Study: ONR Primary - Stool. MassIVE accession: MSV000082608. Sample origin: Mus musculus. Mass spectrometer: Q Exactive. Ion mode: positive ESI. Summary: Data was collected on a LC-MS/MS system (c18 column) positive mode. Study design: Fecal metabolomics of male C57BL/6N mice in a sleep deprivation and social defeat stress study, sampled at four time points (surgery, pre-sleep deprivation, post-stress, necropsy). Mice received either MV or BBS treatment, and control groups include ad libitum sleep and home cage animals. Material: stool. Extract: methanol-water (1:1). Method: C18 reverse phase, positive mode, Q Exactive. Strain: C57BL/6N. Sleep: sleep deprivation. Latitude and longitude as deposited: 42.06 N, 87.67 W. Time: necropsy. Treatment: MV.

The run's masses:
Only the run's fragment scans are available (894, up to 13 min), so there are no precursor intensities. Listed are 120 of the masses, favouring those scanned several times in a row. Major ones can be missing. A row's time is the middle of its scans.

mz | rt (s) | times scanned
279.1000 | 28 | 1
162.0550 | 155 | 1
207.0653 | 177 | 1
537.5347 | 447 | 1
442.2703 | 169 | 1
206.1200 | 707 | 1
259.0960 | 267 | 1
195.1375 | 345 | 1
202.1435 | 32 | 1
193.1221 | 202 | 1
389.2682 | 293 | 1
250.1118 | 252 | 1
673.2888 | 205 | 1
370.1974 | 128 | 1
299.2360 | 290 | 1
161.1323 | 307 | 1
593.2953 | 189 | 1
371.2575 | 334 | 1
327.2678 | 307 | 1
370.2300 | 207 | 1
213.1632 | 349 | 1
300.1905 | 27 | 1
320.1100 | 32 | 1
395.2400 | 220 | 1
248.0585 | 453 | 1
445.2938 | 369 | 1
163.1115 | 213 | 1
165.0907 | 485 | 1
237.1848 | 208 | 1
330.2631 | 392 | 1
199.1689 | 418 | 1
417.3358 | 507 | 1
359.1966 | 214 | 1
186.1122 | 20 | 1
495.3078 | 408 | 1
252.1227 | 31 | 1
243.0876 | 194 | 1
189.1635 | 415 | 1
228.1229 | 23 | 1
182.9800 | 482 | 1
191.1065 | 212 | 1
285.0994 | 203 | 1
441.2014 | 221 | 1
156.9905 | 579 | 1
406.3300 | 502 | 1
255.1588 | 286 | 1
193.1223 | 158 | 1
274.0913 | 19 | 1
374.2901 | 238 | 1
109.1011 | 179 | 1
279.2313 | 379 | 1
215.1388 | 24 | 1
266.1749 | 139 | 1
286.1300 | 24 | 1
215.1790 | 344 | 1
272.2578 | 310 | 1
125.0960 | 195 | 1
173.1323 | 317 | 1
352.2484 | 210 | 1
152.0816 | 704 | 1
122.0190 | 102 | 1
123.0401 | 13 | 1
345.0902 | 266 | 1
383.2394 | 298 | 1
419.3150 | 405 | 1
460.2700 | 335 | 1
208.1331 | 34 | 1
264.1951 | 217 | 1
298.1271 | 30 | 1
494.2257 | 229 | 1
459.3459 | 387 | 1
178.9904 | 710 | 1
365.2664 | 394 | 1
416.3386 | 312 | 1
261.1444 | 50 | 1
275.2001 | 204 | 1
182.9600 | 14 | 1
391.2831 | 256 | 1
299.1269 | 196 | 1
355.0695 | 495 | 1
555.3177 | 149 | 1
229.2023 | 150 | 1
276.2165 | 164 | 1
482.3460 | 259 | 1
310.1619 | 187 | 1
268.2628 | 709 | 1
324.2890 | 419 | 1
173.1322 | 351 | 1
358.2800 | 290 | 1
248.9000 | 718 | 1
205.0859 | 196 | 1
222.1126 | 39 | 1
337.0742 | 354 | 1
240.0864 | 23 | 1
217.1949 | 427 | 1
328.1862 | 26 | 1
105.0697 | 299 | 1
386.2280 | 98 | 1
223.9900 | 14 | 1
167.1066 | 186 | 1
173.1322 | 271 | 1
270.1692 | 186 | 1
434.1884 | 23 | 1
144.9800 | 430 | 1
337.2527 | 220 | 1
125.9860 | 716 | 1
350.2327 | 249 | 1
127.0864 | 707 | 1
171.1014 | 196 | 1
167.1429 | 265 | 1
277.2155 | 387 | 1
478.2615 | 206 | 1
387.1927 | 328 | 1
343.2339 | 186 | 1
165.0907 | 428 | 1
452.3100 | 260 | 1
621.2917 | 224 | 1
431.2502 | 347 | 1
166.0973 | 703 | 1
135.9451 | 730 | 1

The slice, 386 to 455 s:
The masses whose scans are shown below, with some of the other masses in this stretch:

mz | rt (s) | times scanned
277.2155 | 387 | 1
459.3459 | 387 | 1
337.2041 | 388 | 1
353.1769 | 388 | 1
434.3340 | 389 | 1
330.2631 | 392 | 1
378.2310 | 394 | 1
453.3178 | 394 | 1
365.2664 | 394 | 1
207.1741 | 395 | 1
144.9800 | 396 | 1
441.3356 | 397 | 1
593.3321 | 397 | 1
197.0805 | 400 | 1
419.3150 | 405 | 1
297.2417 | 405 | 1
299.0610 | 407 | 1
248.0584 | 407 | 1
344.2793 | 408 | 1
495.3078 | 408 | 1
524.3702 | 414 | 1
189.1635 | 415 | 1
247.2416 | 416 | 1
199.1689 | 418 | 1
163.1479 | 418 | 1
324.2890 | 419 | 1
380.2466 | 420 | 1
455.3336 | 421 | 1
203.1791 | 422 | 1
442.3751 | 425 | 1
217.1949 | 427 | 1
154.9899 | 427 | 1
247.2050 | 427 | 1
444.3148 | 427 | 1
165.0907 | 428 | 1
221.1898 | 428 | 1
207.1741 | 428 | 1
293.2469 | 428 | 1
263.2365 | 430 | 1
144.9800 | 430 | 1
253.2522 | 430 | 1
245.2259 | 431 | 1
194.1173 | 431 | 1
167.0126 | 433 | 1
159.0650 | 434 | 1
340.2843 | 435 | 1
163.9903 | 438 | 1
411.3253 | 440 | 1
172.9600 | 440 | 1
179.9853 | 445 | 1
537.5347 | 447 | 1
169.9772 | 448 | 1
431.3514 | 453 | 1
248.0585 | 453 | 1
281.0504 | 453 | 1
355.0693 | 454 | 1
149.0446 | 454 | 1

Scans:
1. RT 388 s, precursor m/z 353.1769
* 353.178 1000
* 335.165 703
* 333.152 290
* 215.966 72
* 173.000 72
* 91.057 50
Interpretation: Tentative composition C20H22FN4O+. Confidence 0.55.

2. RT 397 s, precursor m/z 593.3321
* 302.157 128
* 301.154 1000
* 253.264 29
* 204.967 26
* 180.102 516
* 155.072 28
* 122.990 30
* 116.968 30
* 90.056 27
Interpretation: Fragment formulas: 301.154 C17H21N2O3+, 180.102 C10H14NO2+. The ion is C33H45N4O6+. Confidence 1.00.

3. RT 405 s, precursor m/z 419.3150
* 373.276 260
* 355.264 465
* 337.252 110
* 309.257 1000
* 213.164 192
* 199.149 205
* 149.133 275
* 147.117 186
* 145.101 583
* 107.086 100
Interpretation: Peaks explained: 355.264 C24H35O2+, 309.257 C23H33+, 149.133 C11H17+, 145.101 C11H13+. C26H43O4+; most likely C26H42O4 as [M+H]+. No structure assigned. Confidence 0.96. Class: Steroids and steroid derivatives.
Structure candidates for C26H42O4 [M+H]+, most likely first:
- CCOC(=O)CCC(C)C1CCC2C3CCC4CC(O)CCC4(C)C3CC(=O)C12C (in silico): 0.12
- COC(=O)CCC(C)C1CCC2C3CCC4CC(OC)CCC4(C)C3CC(=O)C12C: 0.04
- none of these: 0.84

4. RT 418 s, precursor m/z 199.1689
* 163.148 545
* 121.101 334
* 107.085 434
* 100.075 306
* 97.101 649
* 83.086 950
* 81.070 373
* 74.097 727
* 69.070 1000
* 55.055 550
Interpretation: Peaks explained: 97.101 C7H13+, 83.086 C6H11+, 69.070 C5H9+, 55.055 C4H7+. The ion is C12H23O2+. Confidence 1.00.

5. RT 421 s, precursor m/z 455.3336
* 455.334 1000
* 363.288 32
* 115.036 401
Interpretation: The ion is C24H48NaO6+. Confidence 0.98. Class: Fatty Acyls.

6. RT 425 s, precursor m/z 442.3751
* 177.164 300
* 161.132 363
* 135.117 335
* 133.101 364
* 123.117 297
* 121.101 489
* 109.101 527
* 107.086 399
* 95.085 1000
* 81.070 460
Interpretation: The ion is C30H49O2+. The selected precursor is its M+1 isotope peak. Confidence 0.95.

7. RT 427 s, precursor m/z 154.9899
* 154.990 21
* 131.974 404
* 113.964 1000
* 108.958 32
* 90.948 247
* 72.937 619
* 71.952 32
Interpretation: Likely inorganic or metal-containing ion. Confidence 0.80.

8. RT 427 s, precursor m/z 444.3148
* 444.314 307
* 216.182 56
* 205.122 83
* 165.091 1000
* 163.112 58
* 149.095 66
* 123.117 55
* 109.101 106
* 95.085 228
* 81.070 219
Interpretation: Fragments with one fitting formula: 163.112 C11H15O+, 123.117 C9H15+, 109.101 C8H13+, 95.085 C7H11+, 81.070 C6H9+. Candidate ion formulas, none certain: C24H46NO4S+ 0.13.

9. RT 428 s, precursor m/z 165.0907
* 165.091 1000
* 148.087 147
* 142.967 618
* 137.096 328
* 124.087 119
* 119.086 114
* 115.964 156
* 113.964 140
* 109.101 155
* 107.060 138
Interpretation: Neutral losses: CO to 137.096, CH2O2 to 119.086. Fragments: 137.096 C9H13O+, 119.086 C9H11+, 109.101 C8H13+. The ion is C10H13O2+.

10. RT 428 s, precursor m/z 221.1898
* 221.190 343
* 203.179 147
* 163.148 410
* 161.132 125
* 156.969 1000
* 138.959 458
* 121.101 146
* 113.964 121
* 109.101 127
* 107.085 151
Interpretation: Neutral losses: H2O to 203.179. Peaks explained: 203.179 C15H23+, 163.148 C12H19+, 121.101 C9H13+, 107.085 C8H11+. C15H25O+; most likely C15H24O as [M+H]+. No structure assigned.

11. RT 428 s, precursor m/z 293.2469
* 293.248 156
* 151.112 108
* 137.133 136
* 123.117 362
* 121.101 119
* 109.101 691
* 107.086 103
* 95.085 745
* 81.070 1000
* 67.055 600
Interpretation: Assigned ions: 137.133 C10H17+, 123.117 C9H15+, 109.101 C8H13+, 95.085 C7H11+, 81.070 C6H9+, 67.055 C5H7+. Likely the lipid FA 18:3 methyl ester (C19H32O2, [M+H]+). Confidence 0.73.

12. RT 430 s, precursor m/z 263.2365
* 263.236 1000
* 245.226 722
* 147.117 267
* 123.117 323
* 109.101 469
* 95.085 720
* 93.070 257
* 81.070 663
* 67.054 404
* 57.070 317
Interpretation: Neutral losses: H2O to 245.226. Assigned product ions: 245.226 C18H29+, 123.117 C9H15+, 109.101 C8H13+, 95.085 C7H11+, 81.070 C6H9+, 67.054 C5H7+. The ion is C18H31O+. Confidence 1.00.

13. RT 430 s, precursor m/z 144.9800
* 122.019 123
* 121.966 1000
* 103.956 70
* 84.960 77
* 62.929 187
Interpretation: Likely inorganic or metal-containing ion. Confidence 0.80.

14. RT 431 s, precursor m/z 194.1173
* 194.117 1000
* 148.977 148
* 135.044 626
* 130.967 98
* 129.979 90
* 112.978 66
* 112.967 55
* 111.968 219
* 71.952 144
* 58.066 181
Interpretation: Neutral losses: C3H9N to 135.044. Assigned product ions: 135.044 C8H7O2+, 58.066 C3H8N+. [M]+ of C11H16NO2; best candidate, uncertain: (4-carboxyphenyl)methyl-trimethylazanium, C[N+](C)(C)Cc1ccc(C(=O)O)cc1. Confidence 0.53.
Structure candidates for C11H16NO2 [M]+, most likely first:
- (4-carboxyphenyl)methyl-trimethylazanium, C[N+](C)(C)Cc1ccc(C(=O)O)cc1: 0.53
- none of these: 0.47

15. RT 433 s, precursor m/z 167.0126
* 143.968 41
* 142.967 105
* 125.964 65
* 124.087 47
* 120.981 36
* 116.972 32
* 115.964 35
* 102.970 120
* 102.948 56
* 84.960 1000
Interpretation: Likely inorganic or metal-containing ion. Confidence 0.80.

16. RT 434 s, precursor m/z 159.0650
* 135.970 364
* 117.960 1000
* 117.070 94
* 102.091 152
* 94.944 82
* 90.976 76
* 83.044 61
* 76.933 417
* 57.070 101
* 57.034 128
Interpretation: Likely inorganic or metal-containing ion. This scan alone may not settle the call. Confidence 0.78.

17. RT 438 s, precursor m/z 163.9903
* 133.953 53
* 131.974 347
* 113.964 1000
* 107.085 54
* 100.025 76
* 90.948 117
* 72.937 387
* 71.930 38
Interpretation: Likely inorganic or metal-containing ion. Confidence 0.80.

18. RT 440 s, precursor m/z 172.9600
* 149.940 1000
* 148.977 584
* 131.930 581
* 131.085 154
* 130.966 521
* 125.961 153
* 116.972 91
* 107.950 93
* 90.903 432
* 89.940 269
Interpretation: Likely inorganic or metal-containing ion. Confidence 0.80.

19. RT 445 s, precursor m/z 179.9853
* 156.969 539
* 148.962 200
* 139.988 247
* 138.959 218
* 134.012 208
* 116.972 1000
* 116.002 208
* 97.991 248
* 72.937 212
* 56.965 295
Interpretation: Likely inorganic or metal-containing ion. Confidence 0.80.

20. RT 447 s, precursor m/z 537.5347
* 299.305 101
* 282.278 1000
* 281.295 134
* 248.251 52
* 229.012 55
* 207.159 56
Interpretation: Assigned product ions: 299.305 C18H39N2O+, 282.278 C18H36NO+, 281.295 C18H37N2+. Likely N-[2-(hexadecanoylamino)ethyl]hexadecanamide, CCCCCCCCCCCCCCCC(=O)NCCNC(=O)CCCCCCCCCCCCCCC or a close isomer (C34H68N2O2, [M+H]+). Confidence 0.72.

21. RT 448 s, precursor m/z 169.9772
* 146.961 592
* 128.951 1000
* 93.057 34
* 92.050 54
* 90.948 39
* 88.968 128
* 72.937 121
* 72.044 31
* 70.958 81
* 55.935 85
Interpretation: Likely inorganic or metal-containing ion. Confidence 0.80.

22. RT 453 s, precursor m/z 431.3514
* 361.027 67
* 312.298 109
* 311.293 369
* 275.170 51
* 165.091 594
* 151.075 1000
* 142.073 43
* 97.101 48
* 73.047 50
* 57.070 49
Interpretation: Assigned ions: 165.091 C10H13O2+, 151.075 C9H11O2+. The ion is C28H47O3+. Confidence 0.92.
Structure candidates for C28H46O3 [M+H]+, most likely first:
- Cc1c(O)cc2c(c1C)OC(C)(CCCC(C)CCCC(C)CCCC(C)C)CC2=O: 0.07
- CC(=CCC1=C(O)C(C)=C(C)C(=O)C1=O)CCCC(C)CCCC(C)CCCC(C)C: 0.05
- Cc1c(O)cc2c(c1C)OC(C)(CCCC(C)CCCC(C)CCC1OC1(C)C)CC2 (in silico): 0.03
- Cc1c(O)cc2c(c1C)OC(C)(CCCC(C)CCCC(C)CCCC(C)C=O)CC2 (in silico): 0.03
- none of these: 0.82

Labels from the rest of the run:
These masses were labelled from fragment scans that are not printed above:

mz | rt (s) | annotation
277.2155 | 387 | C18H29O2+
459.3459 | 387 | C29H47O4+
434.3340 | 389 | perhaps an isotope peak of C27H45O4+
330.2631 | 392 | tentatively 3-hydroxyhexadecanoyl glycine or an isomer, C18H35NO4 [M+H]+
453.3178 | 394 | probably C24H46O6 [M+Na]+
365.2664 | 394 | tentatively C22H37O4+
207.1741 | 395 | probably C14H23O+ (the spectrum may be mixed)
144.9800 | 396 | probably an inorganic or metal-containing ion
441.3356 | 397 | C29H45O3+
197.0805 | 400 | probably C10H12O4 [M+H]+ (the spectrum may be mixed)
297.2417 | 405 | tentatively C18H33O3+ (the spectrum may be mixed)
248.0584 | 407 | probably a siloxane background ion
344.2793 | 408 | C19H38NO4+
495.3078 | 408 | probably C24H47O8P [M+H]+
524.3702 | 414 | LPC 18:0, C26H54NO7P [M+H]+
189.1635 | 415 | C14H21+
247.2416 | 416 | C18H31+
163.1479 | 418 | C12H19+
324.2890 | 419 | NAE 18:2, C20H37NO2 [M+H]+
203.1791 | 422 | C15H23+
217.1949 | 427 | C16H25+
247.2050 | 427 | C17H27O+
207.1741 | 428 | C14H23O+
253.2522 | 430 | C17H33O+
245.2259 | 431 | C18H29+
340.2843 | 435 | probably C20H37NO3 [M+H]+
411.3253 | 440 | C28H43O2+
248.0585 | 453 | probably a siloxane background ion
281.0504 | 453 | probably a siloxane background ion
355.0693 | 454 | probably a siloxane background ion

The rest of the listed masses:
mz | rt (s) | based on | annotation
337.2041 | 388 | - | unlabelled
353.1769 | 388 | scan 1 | tentatively C20H22FN4O+
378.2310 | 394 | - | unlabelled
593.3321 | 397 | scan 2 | C33H45N4O6+
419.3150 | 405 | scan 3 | probably C26H42O4 [M+H]+
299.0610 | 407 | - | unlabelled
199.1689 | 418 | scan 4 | C12H23O2+
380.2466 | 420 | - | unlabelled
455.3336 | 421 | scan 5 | C24H48NaO6+
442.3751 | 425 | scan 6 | perhaps an isotope peak of C30H49O2+
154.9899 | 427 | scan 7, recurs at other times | probably an inorganic or metal-containing ion (perhaps background, or a peak's tail)
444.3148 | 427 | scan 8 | unlabelled
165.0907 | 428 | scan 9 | probably C10H13O2+
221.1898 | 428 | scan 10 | probably C15H24O [M+H]+
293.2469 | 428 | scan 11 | likely FA 18:3 methyl ester, C19H32O2 [M+H]+
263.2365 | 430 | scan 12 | C18H31O+
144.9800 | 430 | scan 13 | probably an inorganic or metal-containing ion
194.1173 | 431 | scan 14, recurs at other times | tentatively (4-carboxyphenyl)methyl-trimethylazanium, C11H16NO2 [M]+, usually a lab contaminant (perhaps background, or a peak's tail)
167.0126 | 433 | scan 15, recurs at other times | probably an inorganic or metal-containing ion (perhaps background, or a peak's tail)
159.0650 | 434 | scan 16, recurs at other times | probably an inorganic or metal-containing ion (perhaps background, or a peak's tail)
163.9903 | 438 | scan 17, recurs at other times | probably an inorganic or metal-containing ion (perhaps background, or a peak's tail)
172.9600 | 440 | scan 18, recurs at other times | probably an inorganic or metal-containing ion (perhaps background, or a peak's tail)
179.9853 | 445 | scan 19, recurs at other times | probably an inorganic or metal-containing ion (perhaps background, or a peak's tail)
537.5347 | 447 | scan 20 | likely N-[2-(hexadecanoylamino)ethyl]hexadecanamide or an isomer, C34H68N2O2 [M+H]+, usually a lab contaminant
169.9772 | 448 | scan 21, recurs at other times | probably an inorganic or metal-containing ion (perhaps background, or a peak's tail)
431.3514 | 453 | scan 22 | C28H47O3+
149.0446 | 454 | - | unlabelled